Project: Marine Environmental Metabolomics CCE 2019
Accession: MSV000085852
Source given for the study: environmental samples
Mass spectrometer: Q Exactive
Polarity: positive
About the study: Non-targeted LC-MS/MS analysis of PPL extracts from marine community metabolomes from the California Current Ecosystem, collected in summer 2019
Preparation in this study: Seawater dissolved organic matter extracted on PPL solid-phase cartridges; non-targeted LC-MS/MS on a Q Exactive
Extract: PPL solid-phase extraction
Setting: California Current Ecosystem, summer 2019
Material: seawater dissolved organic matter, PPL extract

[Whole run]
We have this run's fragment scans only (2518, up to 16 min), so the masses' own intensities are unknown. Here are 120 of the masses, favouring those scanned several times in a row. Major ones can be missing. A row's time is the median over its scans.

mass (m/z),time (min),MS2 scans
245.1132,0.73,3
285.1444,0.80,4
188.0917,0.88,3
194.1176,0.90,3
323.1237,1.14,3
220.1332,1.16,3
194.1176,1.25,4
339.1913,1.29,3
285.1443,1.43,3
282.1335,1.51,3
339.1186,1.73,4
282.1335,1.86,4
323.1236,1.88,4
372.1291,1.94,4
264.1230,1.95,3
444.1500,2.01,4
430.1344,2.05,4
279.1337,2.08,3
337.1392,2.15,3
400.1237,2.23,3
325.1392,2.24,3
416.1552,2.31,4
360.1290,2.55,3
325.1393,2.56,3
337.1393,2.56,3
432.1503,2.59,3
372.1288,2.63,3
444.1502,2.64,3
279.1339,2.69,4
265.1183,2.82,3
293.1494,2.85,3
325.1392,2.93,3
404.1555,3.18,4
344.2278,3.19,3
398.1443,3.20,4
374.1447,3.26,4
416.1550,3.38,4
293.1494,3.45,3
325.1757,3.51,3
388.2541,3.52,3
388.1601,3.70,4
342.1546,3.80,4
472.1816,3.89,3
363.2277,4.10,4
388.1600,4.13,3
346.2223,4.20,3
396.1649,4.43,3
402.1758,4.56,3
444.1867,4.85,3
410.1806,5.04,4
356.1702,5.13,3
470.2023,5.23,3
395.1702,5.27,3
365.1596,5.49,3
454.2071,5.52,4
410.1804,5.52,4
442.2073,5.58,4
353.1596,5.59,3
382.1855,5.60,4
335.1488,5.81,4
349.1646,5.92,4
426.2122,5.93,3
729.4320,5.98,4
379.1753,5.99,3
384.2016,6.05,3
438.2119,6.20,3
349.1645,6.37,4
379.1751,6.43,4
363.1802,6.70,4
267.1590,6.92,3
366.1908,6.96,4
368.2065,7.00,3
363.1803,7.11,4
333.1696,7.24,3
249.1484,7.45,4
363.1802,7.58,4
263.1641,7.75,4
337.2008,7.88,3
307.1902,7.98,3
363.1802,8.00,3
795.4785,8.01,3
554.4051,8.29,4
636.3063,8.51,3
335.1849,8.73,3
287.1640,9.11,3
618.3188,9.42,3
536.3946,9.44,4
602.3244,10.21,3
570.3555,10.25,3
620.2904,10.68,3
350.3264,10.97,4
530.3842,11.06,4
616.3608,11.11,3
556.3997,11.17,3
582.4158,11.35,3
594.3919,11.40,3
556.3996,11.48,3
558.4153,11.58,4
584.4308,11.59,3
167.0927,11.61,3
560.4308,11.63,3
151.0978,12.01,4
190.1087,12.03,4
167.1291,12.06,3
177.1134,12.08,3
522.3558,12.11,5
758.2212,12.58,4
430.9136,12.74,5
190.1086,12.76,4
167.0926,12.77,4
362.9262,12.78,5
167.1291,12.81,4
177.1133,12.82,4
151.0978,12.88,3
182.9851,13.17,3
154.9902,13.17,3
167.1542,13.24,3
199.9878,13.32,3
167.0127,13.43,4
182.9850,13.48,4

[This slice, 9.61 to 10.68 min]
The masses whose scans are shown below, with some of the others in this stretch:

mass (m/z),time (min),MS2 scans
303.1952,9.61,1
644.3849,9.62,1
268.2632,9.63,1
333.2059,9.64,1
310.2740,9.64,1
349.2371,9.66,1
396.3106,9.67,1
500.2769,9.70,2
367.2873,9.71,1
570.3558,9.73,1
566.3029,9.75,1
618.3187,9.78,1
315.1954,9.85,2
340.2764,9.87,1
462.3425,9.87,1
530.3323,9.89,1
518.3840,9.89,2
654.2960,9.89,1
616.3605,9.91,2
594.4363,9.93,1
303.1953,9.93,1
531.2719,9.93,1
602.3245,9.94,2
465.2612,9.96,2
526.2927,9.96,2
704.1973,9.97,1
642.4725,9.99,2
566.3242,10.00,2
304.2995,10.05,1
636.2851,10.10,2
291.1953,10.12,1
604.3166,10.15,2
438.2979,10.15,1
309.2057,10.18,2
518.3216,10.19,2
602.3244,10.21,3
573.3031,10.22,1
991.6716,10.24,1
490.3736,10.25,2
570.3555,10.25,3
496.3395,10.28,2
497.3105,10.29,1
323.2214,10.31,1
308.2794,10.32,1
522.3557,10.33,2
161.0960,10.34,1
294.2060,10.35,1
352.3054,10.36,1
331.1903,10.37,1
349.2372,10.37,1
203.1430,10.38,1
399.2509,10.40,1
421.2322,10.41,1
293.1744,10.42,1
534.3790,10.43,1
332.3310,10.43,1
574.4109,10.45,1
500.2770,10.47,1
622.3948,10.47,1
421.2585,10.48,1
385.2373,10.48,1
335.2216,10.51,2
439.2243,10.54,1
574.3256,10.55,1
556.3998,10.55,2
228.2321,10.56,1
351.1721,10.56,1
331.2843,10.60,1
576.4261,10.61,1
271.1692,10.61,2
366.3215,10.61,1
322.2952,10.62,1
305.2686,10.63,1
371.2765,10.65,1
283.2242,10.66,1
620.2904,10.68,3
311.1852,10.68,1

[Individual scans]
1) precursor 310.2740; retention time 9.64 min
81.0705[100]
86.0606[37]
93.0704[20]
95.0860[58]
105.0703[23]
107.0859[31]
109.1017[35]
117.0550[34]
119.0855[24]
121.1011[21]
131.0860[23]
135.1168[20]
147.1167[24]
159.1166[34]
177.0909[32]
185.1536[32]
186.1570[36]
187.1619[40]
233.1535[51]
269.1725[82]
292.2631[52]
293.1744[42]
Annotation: Ion formula C19H36NO2+; adduct and structure open.
Fragment ions: m/z 81.0705 C6H9+; m/z 86.0606 C4H8NO+; m/z 93.0704 C7H9+; m/z 95.0860 C7H11+; m/z 105.0703 C8H9+; m/z 107.0859 C8H11+; m/z 109.1017 C8H13+; m/z 119.0855 C9H11+; m/z 121.1011 C9H13+; m/z 131.0860 C10H11+; m/z 135.1168 C10H15+; m/z 147.1167 C11H15+; m/z 185.1536 C11H21O2+

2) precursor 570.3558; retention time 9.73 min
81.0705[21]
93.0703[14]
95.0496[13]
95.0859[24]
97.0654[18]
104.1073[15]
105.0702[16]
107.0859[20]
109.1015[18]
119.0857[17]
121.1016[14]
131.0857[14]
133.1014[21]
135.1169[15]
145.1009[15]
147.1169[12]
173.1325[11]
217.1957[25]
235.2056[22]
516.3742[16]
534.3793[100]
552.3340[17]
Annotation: Fragments with one fitting formula: 173.1325 C13H17+, 147.1169 C11H15+, 135.1169 C10H15+, 131.0857 C10H11+, 121.1016 C9H13+, 119.0857 C9H11+, 109.1015 C8H13+, 107.0859 C8H11+, 105.0702 C8H9+, 104.1073 C5H14NO+, 97.0654 C6H9O+, 95.0859 C7H11+, 95.0496 C6H7O+, 93.0703 C7H9+, 81.0705 C6H9+. Formula: undetermined. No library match.

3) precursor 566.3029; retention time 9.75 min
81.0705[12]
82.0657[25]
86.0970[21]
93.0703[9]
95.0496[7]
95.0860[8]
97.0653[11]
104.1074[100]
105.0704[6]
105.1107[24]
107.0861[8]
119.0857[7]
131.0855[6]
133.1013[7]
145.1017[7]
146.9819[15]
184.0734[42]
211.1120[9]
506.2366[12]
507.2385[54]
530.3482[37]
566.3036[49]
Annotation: Fragments with one fitting formula: 131.0855 C10H11+, 119.0857 C9H11+, 107.0861 C8H11+, 105.0704 C8H9+, 104.1074 C5H14NO+, 97.0653 C6H9O+, 95.0860 C7H11+, 95.0496 C6H7O+, 93.0703 C7H9+, 86.0970 C5H12N+, 82.0657 C5H8N+, 81.0705 C6H9+. Formula: undetermined. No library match.

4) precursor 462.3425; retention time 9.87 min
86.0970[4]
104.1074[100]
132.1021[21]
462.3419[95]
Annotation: Ion formula C24H48NO7+; adduct and structure open.
Fragment ions: m/z 104.1074 C5H14NO+; m/z 132.1021 C6H14NO2+; m/z 462.3419 C24H48NO7+ (precursor)

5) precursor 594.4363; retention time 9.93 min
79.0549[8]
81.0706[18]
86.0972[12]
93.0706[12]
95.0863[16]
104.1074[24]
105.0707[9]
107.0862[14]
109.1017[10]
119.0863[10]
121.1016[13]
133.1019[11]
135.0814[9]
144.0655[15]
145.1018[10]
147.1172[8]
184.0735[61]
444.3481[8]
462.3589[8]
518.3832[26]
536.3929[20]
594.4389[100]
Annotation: Fragments with one fitting formula: 147.1172 C11H15+, 144.0655 C6H10NO3+, 121.1016 C9H13+, 119.0863 C9H11+, 109.1017 C8H13+, 107.0862 C8H11+, 105.0707 C8H9+, 104.1074 C5H14NO+, 95.0863 C7H11+, 93.0706 C7H9+, 86.0972 C5H12N+, 81.0706 C6H9+, 79.0549 C6H7+. Formula: undetermined. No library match.

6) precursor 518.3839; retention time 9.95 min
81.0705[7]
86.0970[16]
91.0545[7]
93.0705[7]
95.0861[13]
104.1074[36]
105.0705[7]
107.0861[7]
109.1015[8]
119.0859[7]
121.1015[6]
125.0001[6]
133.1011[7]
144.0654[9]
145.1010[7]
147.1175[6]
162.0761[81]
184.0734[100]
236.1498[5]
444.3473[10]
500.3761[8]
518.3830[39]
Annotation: Level 4: C31H52NO5+.
Fragment ions: m/z 81.0705 C6H9+; m/z 86.0970 C5H12N+; m/z 91.0545 C7H7+; m/z 93.0705 C7H9+; m/z 95.0861 C7H11+; m/z 104.1074 C5H14NO+; m/z 105.0705 C8H9+; m/z 107.0861 C8H11+; m/z 109.1015 C8H13+; m/z 119.0859 C9H11+; m/z 121.1015 C9H13+; m/z 144.0654 C6H10NO3+; m/z 147.1175 C11H15+; m/z 162.0761 C6H12NO4+; m/z 236.1498 C10H22NO5+; m/z 444.3473 C28H46NO3+ (C3H6O2 lost); m/z 500.3761 C31H50NO4+ (H2O lost); m/z 518.3830 C31H52NO5+ (precursor)

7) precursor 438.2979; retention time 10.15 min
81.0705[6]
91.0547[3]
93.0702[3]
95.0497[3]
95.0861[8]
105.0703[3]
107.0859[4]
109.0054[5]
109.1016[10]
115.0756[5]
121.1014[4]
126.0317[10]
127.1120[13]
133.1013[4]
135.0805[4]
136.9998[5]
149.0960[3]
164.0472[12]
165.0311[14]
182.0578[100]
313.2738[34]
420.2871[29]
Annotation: Likely formula C21H44NO6P ([M+H]+, ion C21H45NO6P+).
Fragment ions: m/z 81.0705 C6H9+; m/z 95.0861 C7H11+; m/z 107.0859 C8H11+; m/z 109.0054 C2H6O3P+; m/z 109.1016 C8H13+; m/z 115.0756 C6H11O2+; m/z 126.0317 C2H9NO3P+; m/z 127.1120 C8H15O+; m/z 136.9998 C3H6O4P+; m/z 164.0472 C5H11NO3P+; m/z 165.0311 C5H10O4P+; m/z 182.0578 C5H13NO4P+; m/z 313.2738 C19H37O3+

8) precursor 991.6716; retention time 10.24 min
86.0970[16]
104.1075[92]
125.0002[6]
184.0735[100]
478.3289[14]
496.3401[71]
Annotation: Ion formula C48H101N2O14P2+; adduct and structure open. Likely class: Glycerophospholipids.
Fragment ions: m/z 86.0970 C5H12N+; m/z 104.1075 C5H14NO+; m/z 125.0002 C2H6O4P+; m/z 184.0735 C5H15NO4P+; m/z 478.3289 C28H46O6+•; m/z 496.3401 C24H51NO7P+

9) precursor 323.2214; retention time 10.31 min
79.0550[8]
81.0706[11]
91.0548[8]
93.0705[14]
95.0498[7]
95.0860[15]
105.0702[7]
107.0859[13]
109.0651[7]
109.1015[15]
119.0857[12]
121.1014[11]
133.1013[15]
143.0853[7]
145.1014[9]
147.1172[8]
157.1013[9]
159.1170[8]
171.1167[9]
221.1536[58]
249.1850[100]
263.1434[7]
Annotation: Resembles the [M+H-H2O]+ spectrum of Walleminone (C=C1CC(O)C(O)C(C)C(=O)CC2C1CC2(C)C, m/z 235.1693); the precursor differs by +C4H8O2. That gives C19H31O4+. Treat the relationship as a lead only.
Fragment ions: m/z 79.0550 C6H7+; m/z 81.0706 C6H9+; m/z 91.0548 C7H7+; m/z 93.0705 C7H9+; m/z 95.0860 C7H11+; m/z 105.0702 C8H9+; m/z 107.0859 C8H11+; m/z 109.0651 C7H9O+; m/z 109.1015 C8H13+; m/z 119.0857 C9H11+; m/z 121.1014 C9H13+; m/z 143.0853 C11H11+; m/z 147.1172 C11H15+; m/z 157.1013 C12H13+; m/z 171.1167 C13H15+; m/z 221.1536 C14H21O2+; m/z 249.1850 C16H25O2+ (C3H6O2 lost)

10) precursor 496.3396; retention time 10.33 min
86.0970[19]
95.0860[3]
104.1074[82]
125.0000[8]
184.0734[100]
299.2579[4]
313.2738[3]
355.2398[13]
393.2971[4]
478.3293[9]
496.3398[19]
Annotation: [M+H]+ of LPC 16:0, C24H50NO7P (rule-based lipid annotation). Branching and the place of the chain on the backbone are not determined.
Fragment ions: m/z 86.0970 C5H12N+; m/z 104.1074 C5H14NO+; m/z 125.0000 C2H6O4P+; m/z 184.0734 C5H15NO4P+; m/z 478.3293 C24H49NO6P+ (H2O lost); m/z 496.3398 C24H51NO7P+ (precursor)

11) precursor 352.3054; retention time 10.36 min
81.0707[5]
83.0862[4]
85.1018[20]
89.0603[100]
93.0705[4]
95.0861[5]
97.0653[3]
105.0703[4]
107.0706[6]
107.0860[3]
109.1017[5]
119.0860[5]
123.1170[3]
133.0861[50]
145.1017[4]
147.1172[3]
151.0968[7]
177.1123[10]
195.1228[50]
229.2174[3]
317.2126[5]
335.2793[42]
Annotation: Likely formula C18H38O5 ([M+NH4]+, ion C18H42NO5+).
Fragment ions: m/z 81.0707 C6H9+; m/z 83.0862 C6H11+; m/z 85.1018 C6H13+; m/z 93.0705 C7H9+; m/z 95.0861 C7H11+; m/z 107.0706 C4H11O3+; m/z 109.1017 C8H13+; m/z 119.0860 C9H11+; m/z 151.0968 C6H15O4+; m/z 195.1228 C8H19O5+; m/z 335.2793 C18H39O5+ (NH3 lost)
Candidates for C18H38O5 [M+NH4]+, with the chance of each: 2-[2-[2-(2-decoxyethoxy)ethoxy]ethoxy]ethanol, CCCCCCCCCCOCCOCCOCCOCCO, p=0.37; 2-[2-[2-[2-(8-methylnonoxy)ethoxy]ethoxy]ethoxy]ethanol, CC(C)CCCCCCCOCCOCCOCCOCCO, p=0.05; none of these, p=0.58

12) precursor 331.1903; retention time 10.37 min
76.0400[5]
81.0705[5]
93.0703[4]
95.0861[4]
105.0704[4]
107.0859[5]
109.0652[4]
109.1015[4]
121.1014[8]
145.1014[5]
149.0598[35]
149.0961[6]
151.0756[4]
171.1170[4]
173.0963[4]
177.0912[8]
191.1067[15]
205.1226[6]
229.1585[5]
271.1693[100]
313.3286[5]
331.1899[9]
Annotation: Ion formula C20H27O4+; adduct and structure open.
Fragment ions: m/z 81.0705 C6H9+; m/z 93.0703 C7H9+; m/z 95.0861 C7H11+; m/z 105.0704 C8H9+; m/z 107.0859 C8H11+; m/z 109.0652 C7H9O+; m/z 109.1015 C8H13+; m/z 121.1014 C9H13+; m/z 149.0598 C9H9O2+; m/z 149.0961 C10H13O+; m/z 171.1170 C13H15+; m/z 173.0963 C12H13O+; m/z 177.0912 C11H13O2+; m/z 191.1067 C12H15O2+; m/z 205.1226 C13H17O2+; m/z 229.1585 C16H21O+; m/z 271.1693 C18H23O2+ (C2H4O2 lost); m/z 331.1899 C20H27O4+ (precursor)

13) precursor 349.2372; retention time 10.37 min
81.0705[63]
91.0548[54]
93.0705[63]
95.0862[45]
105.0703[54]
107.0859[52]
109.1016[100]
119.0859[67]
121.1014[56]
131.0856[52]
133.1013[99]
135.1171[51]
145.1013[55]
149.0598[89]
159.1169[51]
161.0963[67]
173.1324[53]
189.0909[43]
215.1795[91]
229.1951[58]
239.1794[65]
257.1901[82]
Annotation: Ion formula C21H33O4+; adduct and structure open.
Fragment ions: m/z 81.0705 C6H9+; m/z 91.0548 C7H7+; m/z 93.0705 C7H9+; m/z 95.0862 C7H11+; m/z 105.0703 C8H9+; m/z 107.0859 C8H11+; m/z 109.1016 C8H13+; m/z 119.0859 C9H11+; m/z 121.1014 C9H13+; m/z 131.0856 C10H11+; m/z 135.1171 C10H15+; m/z 149.0598 C9H9O2+; m/z 161.0963 C11H13O+; m/z 173.1324 C13H17+; m/z 189.0909 C12H13O2+; m/z 215.1795 C16H23+; m/z 229.1951 C17H25+; m/z 239.1794 C18H23+; m/z 257.1901 C18H25O+ (C3H8O3 lost)

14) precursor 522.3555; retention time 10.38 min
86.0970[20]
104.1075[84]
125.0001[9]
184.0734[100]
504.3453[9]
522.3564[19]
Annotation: Fragments are those of a lysophosphatidylcholine. Mass fits LPC 18:1, C26H52NO7P, as [M+H]+. The chain is known only by its carbons and double bonds.
Fragment ions: m/z 86.0970 C5H12N+; m/z 104.1075 C5H14NO+; m/z 125.0001 C2H6O4P+; m/z 184.0734 C5H15NO4P+; m/z 504.3453 C26H51NO6P+ (H2O lost); m/z 522.3564 C26H53NO7P+ (precursor)

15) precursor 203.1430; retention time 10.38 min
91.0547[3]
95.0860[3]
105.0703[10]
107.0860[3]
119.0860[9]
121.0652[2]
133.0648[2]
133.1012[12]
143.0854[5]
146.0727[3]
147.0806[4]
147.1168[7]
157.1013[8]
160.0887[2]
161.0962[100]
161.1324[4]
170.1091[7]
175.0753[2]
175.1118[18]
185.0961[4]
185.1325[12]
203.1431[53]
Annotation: Ion formula C14H19O+; adduct and structure open.
Fragment ions: m/z 105.0703 C8H9+ (C6H10O lost); m/z 119.0860 C9H11+ (C5H8O lost); m/z 143.0854 C11H11+ (C3H8O lost); m/z 147.0806 C10H11O+ (C4H8 lost); m/z 147.1168 C11H15+ (C3H4O lost); m/z 157.1013 C12H13+ (C2H6O lost); m/z 161.0962 C11H13O+ (C3H6 lost); m/z 161.1324 C12H17+ (C2H2O lost); m/z 175.1118 C12H15O+ (C2H4 lost); m/z 185.1325 C14H17+ (H2O lost); m/z 203.1431 C14H19O+ (precursor)

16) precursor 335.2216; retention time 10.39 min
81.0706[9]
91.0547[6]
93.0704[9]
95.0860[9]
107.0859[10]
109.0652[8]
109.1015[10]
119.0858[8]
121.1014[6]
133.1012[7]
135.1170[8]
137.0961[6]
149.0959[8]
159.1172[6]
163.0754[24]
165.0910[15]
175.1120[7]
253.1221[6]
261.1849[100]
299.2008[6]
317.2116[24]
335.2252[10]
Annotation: Ion formula C20H31O4+; adduct and structure open.
Fragment ions: m/z 81.0706 C6H9+; m/z 91.0547 C7H7+; m/z 93.0704 C7H9+; m/z 95.0860 C7H11+; m/z 107.0859 C8H11+; m/z 109.0652 C7H9O+; m/z 109.1015 C8H13+; m/z 119.0858 C9H11+; m/z 121.1014 C9H13+; m/z 135.1170 C10H15+; m/z 137.0961 C9H13O+; m/z 149.0959 C10H13O+; m/z 163.0754 C10H11O2+; m/z 165.0910 C10H13O2+; m/z 175.1120 C12H15O+; m/z 261.1849 C17H25O2+ (C3H6O2 lost); m/z 299.2008 C20H27O2+ (2 H2O lost); m/z 317.2116 C20H29O3+ (H2O lost); m/z 335.2252 C20H31O4+ (precursor)

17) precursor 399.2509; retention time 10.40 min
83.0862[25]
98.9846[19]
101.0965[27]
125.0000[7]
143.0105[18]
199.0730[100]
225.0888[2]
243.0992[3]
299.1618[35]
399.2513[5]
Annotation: [M+H]+ of Tri(butoxyethyl)phosphate (C18H39O7P); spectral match. CCCCOCCOP(=O)(OCCOCCCC)OCCOCCCC A positional isomer or stereoisomer could give the same spectrum.
Fragment ions: m/z 83.0862 C6H11+; m/z 98.9846 H4O4P+; m/z 101.0965 C6H13O+; m/z 125.0000 C2H6O4P+; m/z 143.0105 C2H8O5P+; m/z 199.0730 C6H16O5P+; m/z 225.0888 C8H18O5P+; m/z 243.0992 C8H20O6P+; m/z 299.1618 C12H28O6P+; m/z 399.2513 C18H40O7P+ (precursor)

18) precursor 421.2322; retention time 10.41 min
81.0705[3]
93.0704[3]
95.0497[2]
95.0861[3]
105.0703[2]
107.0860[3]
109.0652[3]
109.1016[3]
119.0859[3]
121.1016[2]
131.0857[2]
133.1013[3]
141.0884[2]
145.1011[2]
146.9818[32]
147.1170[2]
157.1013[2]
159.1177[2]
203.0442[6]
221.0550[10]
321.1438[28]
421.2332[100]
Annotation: Comes out with scan 17, and together they fit one molecule, C18H39O7P, as [M+H]+ there and [M+Na]+ here. So this ion is probably C18H39NaO7P+.
Fragment ions: m/z 81.0705 C6H9+; m/z 93.0704 C7H9+; m/z 95.0497 C6H7O+; m/z 95.0861 C7H11+; m/z 105.0703 C8H9+; m/z 107.0860 C8H11+; m/z 109.0652 C7H9O+; m/z 109.1016 C8H13+; m/z 119.0859 C9H11+; m/z 121.1016 C9H13+; m/z 131.0857 C10H11+; m/z 141.0884 C6H14NaO2+; m/z 146.9818 C2H5NaO4P+; m/z 147.1170 C11H15+; m/z 157.1013 C12H13+; m/z 203.0442 C6H13NaO4P+; m/z 221.0550 C6H15NaO5P+; m/z 321.1438 C12H27NaO6P+; m/z 421.2332 C18H39NaO7P+ (precursor)
Candidates for C18H39O7P [M+Na]+, with the chance of each: Tri(butoxyethyl)phosphate, CCCCOCCOP(=O)(OCCOCCCC)OCCOCCCC, p=0.16; none of these, p=0.84

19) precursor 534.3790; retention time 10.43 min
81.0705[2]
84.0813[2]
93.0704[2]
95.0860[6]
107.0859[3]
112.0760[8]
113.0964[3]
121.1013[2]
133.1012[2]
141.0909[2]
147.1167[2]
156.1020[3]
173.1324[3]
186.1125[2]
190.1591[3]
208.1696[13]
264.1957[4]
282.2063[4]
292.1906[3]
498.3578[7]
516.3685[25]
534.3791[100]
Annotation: Ion formula C31H52NO6+; adduct and structure open.
Fragment ions: m/z 81.0705 C6H9+; m/z 84.0813 C5H10N+; m/z 93.0704 C7H9+; m/z 95.0860 C7H11+; m/z 107.0859 C8H11+; m/z 112.0760 C6H10NO+; m/z 113.0964 C7H13O+; m/z 121.1013 C9H13+; m/z 141.0909 C8H13O2+; m/z 147.1167 C11H15+; m/z 156.1020 C8H14NO2+; m/z 173.1324 C13H17+; m/z 186.1125 C9H16NO3+; m/z 190.1591 C13H20N+; m/z 208.1696 C13H22NO+; m/z 264.1957 C16H26NO2+; m/z 282.2063 C16H28NO3+; m/z 498.3578 C31H48NO4+ (2 H2O lost); m/z 516.3685 C31H50NO5+ (H2O lost); m/z 534.3791 C31H52NO6+ (precursor)

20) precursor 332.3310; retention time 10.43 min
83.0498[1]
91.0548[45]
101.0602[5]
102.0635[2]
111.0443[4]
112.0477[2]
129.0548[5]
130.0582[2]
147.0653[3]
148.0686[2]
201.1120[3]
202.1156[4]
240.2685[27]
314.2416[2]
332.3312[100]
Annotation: Benzyl-dimethyl-tetradecylammonium, CCCCCCCCCCCCCC[N+](C)(C)Cc1ccccc1 or a close isomer (C23H42N, [M]+). Likely class: Benzene and substituted derivatives.
Fragment ions: m/z 91.0548 C7H7+; m/z 240.2685 C16H34N+ (C7H8 lost); m/z 332.3312 C23H42N+ (precursor)

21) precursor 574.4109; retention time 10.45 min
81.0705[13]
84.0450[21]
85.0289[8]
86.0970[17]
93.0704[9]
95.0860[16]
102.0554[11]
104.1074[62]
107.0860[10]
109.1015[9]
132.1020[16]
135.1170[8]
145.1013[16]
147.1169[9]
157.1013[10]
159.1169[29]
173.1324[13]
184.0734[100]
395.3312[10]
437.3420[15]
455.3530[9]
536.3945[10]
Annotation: Level 4: C34H56NO6+.
Fragment ions: m/z 81.0705 C6H9+; m/z 84.0450 C4H6NO+; m/z 85.0289 C4H5O2+; m/z 86.0970 C5H12N+; m/z 93.0704 C7H9+; m/z 95.0860 C7H11+; m/z 102.0554 C4H8NO2+; m/z 104.1074 C5H14NO+; m/z 107.0860 C8H11+; m/z 109.1015 C8H13+; m/z 132.1020 C6H14NO2+; m/z 135.1170 C10H15+; m/z 147.1169 C11H15+; m/z 157.1013 C12H13+; m/z 173.1324 C13H17+; m/z 395.3312 C28H43O+; m/z 437.3420 C30H45O2+; m/z 455.3530 C30H47O3+; m/z 536.3945 C31H54NO6+ (C3H2 lost)

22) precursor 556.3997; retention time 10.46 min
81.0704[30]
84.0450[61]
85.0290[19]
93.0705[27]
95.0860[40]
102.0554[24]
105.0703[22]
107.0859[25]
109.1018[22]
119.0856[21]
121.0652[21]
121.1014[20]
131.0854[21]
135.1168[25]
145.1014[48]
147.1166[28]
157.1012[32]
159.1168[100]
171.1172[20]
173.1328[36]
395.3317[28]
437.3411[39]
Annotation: Ion formula C34H54NO5+; adduct and structure open.
Fragment ions: m/z 81.0704 C6H9+; m/z 84.0450 C4H6NO+; m/z 85.0290 C4H5O2+; m/z 93.0705 C7H9+; m/z 95.0860 C7H11+; m/z 102.0554 C4H8NO2+; m/z 105.0703 C8H9+; m/z 107.0859 C8H11+; m/z 109.1018 C8H13+; m/z 119.0856 C9H11+; m/z 121.0652 C8H9O+; m/z 121.1014 C9H13+; m/z 131.0854 C10H11+; m/z 135.1168 C10H15+; m/z 147.1166 C11H15+; m/z 157.1012 C12H13+; m/z 171.1172 C13H15+; m/z 173.1328 C13H17+; m/z 395.3317 C28H43O+

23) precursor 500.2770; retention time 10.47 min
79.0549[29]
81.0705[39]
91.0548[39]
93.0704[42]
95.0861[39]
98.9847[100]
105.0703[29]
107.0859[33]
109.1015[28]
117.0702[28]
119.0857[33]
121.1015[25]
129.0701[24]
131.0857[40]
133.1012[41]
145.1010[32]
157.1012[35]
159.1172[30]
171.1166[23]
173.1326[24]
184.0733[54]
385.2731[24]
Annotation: Ion formula C25H43NO7P+; adduct and structure open. Likely class: Glycerophospholipids.
Fragment ions: m/z 79.0549 C6H7+; m/z 81.0705 C6H9+; m/z 91.0548 C7H7+; m/z 93.0704 C7H9+; m/z 95.0861 C7H11+; m/z 98.9847 H4O4P+; m/z 105.0703 C8H9+; m/z 107.0859 C8H11+; m/z 109.1015 C8H13+; m/z 117.0702 C9H9+; m/z 119.0857 C9H11+; m/z 121.1015 C9H13+; m/z 129.0701 C10H9+; m/z 131.0857 C10H11+; m/z 157.1012 C12H13+; m/z 171.1166 C13H15+; m/z 173.1326 C13H17+; m/z 184.0733 C5H15NO4P+

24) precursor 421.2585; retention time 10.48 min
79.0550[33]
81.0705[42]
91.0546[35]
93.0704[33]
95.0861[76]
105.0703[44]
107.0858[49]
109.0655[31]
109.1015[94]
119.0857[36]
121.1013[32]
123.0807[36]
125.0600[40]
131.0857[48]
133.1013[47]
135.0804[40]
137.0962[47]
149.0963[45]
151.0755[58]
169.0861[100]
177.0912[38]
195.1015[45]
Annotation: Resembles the [M+H]+ spectrum of 5-[2-(furan-3-yl)ethyl]-8-hydroxy-5,6,8a-trimethyl-3,4,4a,6,7,8-hexahydronaphthalene-1-carboxylic acid (CC1CC(O)C2(C)C(C(=O)O)=CCCC2C1(C)CCc1ccoc1, m/z 333.2060); the precursor differs by +C4H8O2. Likely C24H36O6, observed as [M+H]+. Treat the relationship as a lead only.
Fragment ions: m/z 79.0550 C6H7+; m/z 81.0705 C6H9+; m/z 91.0546 C7H7+; m/z 93.0704 C7H9+; m/z 95.0861 C7H11+; m/z 105.0703 C8H9+; m/z 107.0858 C8H11+; m/z 109.0655 C7H9O+; m/z 109.1015 C8H13+; m/z 119.0857 C9H11+; m/z 121.1013 C9H13+; m/z 125.0600 C7H9O2+; m/z 131.0857 C10H11+; m/z 135.0804 C9H11O+; m/z 149.0963 C10H13O+; m/z 151.0755 C9H11O2+; m/z 169.0861 C9H13O3+; m/z 195.1015 C11H15O3+

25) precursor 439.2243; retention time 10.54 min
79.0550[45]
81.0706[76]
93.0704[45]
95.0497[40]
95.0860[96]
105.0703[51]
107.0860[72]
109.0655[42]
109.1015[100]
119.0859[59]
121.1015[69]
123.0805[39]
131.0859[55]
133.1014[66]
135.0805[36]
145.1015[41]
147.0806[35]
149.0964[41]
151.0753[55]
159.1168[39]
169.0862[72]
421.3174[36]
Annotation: Tentative composition C25H36KO4+. This ion alone may not settle the call.
Fragment ions: m/z 79.0550 C6H7+; m/z 81.0706 C6H9+; m/z 93.0704 C7H9+; m/z 95.0497 C6H7O+; m/z 95.0860 C7H11+; m/z 105.0703 C8H9+; m/z 107.0860 C8H11+; m/z 109.0655 C7H9O+; m/z 109.1015 C8H13+; m/z 119.0859 C9H11+; m/z 121.1015 C9H13+; m/z 123.0805 C8H11O+; m/z 131.0859 C10H11+; m/z 135.0805 C9H11O+; m/z 147.0806 C10H11O+; m/z 149.0964 C10H13O+; m/z 151.0753 C9H11O2+; m/z 169.0862 C9H13O3+

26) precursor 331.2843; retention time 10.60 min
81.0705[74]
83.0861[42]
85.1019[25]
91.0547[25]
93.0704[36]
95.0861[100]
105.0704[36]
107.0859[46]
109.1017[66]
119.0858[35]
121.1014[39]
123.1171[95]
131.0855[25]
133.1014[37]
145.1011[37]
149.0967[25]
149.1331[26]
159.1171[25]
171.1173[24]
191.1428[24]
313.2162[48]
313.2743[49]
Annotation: Ion formula C19H39O4+; adduct and structure open.
Fragment ions: m/z 81.0705 C6H9+; m/z 83.0861 C6H11+; m/z 85.1019 C6H13+; m/z 91.0547 C7H7+; m/z 93.0704 C7H9+; m/z 95.0861 C7H11+; m/z 105.0704 C8H9+; m/z 107.0859 C8H11+; m/z 109.1017 C8H13+; m/z 119.0858 C9H11+; m/z 121.1014 C9H13+; m/z 123.1171 C9H15+; m/z 131.0855 C10H11+; m/z 149.0967 C10H13O+; m/z 149.1331 C11H17+; m/z 313.2743 C19H37O3+ (H2O lost)

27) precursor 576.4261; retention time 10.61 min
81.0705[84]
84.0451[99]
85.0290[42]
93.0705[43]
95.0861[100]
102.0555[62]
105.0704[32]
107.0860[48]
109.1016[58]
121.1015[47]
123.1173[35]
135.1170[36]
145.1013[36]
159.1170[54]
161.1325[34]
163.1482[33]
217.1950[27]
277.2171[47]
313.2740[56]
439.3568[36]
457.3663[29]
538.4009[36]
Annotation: Ion formula C34H58NO6+; adduct and structure open.
Fragment ions: m/z 81.0705 C6H9+; m/z 84.0451 C4H6NO+; m/z 85.0290 C4H5O2+; m/z 93.0705 C7H9+; m/z 95.0861 C7H11+; m/z 102.0555 C4H8NO2+; m/z 105.0704 C8H9+; m/z 107.0860 C8H11+; m/z 109.1016 C8H13+; m/z 121.1015 C9H13+; m/z 123.1173 C9H15+; m/z 135.1170 C10H15+; m/z 161.1325 C12H17+; m/z 163.1482 C12H19+; m/z 217.1950 C16H25+; m/z 277.2171 C18H29O2+; m/z 313.2740 C19H37O3+

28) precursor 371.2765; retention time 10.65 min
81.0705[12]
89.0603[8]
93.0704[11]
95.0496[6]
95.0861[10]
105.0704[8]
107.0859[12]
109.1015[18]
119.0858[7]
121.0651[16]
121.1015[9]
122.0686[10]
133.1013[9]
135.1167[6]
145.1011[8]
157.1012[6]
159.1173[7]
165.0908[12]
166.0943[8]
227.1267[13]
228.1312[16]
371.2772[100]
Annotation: Likely formula C19H40O5 ([M+Na]+, ion C19H40NaO5+). Likely class: Organooxygen compounds. This ion alone may not settle the call.
Fragment ions: m/z 81.0705 C6H9+; m/z 93.0704 C7H9+; m/z 95.0496 C6H7O+; m/z 95.0861 C7H11+; m/z 105.0704 C8H9+; m/z 107.0859 C8H11+; m/z 109.1015 C8H13+; m/z 119.0858 C9H11+; m/z 121.0651 C8H9O+; m/z 121.1015 C9H13+; m/z 135.1167 C10H15+; m/z 227.1267 C10H20NaO4+; m/z 371.2772 C19H40NaO5+ (precursor)

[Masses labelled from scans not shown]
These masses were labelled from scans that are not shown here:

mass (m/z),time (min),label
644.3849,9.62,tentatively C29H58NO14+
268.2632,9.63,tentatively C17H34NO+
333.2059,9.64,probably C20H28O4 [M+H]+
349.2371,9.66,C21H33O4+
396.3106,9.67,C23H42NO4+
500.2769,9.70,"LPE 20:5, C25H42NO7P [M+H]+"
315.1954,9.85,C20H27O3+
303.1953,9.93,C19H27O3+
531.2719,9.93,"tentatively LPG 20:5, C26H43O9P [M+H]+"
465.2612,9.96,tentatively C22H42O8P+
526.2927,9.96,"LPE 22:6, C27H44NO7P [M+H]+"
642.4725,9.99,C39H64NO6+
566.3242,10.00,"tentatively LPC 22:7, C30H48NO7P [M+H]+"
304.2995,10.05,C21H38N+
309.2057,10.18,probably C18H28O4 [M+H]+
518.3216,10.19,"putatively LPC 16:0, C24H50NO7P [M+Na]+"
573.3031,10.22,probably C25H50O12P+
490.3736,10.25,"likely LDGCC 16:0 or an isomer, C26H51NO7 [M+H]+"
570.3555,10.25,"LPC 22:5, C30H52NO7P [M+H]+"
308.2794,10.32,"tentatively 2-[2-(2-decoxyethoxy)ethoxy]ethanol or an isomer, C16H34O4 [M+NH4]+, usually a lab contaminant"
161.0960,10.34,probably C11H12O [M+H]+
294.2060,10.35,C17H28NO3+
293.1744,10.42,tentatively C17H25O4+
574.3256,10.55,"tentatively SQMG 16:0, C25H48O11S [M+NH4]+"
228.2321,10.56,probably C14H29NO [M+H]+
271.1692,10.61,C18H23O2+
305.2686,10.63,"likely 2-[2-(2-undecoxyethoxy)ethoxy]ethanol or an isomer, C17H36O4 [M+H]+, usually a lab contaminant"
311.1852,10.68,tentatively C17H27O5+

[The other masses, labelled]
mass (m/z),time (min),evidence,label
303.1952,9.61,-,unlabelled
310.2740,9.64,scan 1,C19H36NO2+
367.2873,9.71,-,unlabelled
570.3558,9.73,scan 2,unlabelled
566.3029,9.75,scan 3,unlabelled
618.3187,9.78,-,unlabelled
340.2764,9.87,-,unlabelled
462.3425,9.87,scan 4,C24H48NO7+
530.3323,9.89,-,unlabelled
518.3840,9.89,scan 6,C31H52NO5+
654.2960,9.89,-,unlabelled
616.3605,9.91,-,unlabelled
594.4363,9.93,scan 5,unlabelled
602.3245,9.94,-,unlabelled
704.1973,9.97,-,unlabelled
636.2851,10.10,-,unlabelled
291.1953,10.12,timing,probably [M+H-H2O]+ of the molecule that gives 309.2057 (C18H28O4)
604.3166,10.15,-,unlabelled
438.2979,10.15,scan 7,probably C21H44NO6P [M+H]+
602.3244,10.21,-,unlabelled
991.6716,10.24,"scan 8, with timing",probably [2M+H]+ of the molecule that gives 496.3395 (LPC 16:0)
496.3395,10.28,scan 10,"LPC 16:0, C24H50NO7P [M+H]+"
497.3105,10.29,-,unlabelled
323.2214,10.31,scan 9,C19H31O4+
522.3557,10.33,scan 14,"LPC 18:1, C26H52NO7P [M+H]+"
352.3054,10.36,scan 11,probably C18H38O5 [M+NH4]+
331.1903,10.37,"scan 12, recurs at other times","C20H27O4+ (perhaps background, or a peak's tail)"
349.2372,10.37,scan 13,C21H33O4+
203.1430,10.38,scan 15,C14H19O+
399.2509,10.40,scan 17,"putatively Tri(butoxyethyl)phosphate, C18H39O7P [M+H]+, usually a lab contaminant"
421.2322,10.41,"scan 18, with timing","probably [M+Na]+ of the molecule that gives 399.2509 (putatively Tri(butoxyethyl)phosphate), usually a lab contaminant"
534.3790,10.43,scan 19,C31H52NO6+
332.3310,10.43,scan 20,"Benzyl-dimethyl-tetradecylammonium or an isomer, C23H42N [M]+, usually a lab contaminant"
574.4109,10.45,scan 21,C34H56NO6+
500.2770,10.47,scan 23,C25H43NO7P+
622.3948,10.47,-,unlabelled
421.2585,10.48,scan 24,probably C24H36O6 [M+H]+
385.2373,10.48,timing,probably [M+H-2H2O]+ of the molecule that gives 421.2585 (C24H36O6)
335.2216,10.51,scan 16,C20H31O4+
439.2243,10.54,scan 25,tentatively C25H36KO4+
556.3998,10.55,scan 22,C34H54NO5+
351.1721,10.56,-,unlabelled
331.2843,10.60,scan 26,C19H39O4+
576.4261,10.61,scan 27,C34H58NO6+
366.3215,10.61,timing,probably [M+NH4]+ of the molecule that gives 371.2765 (C19H40O5)
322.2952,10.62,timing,"probably [M+NH4]+ of the molecule that gives 305.2686 (likely 2-[2-(2-undecoxyethoxy)ethoxy]ethanol or an isomer), usually a lab contaminant"
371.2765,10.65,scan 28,probably C19H40O5 [M+Na]+
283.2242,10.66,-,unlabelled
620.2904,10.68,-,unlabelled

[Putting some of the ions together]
- At 10.18 min, 2 masses probably come from one molecule, C18H28O4: 309.2057 [M+H]+ and 291.1953 [M+H-H2O]+.
- At 10.28 min, 2 masses probably come from one molecule, LPC 16:0 (C24H50NO7P): 496.3395 [M+H]+ and 991.6716 [2M+H]+.
- At 10.40 min, 2 masses probably come from one molecule, putatively Tri(butoxyethyl)phosphate (C18H39O7P), usually a lab contaminant: 399.2509 [M+H]+ and 421.2322 [M+Na]+.
- At 10.48 min, 2 masses probably come from one molecule, C24H36O6: 421.2585 [M+H]+ and 385.2373 [M+H-2H2O]+.
- At 10.63 min, 2 masses probably come from one molecule, likely 2-[2-(2-undecoxyethoxy)ethoxy]ethanol or an isomer (C17H36O4), usually a lab contaminant: 305.2686 [M+H]+ and 322.2952 [M+NH4]+.
- At 10.65 min, 2 masses probably come from one molecule, C19H40O5: 371.2765 [M+Na]+ and 366.3215 [M+NH4]+.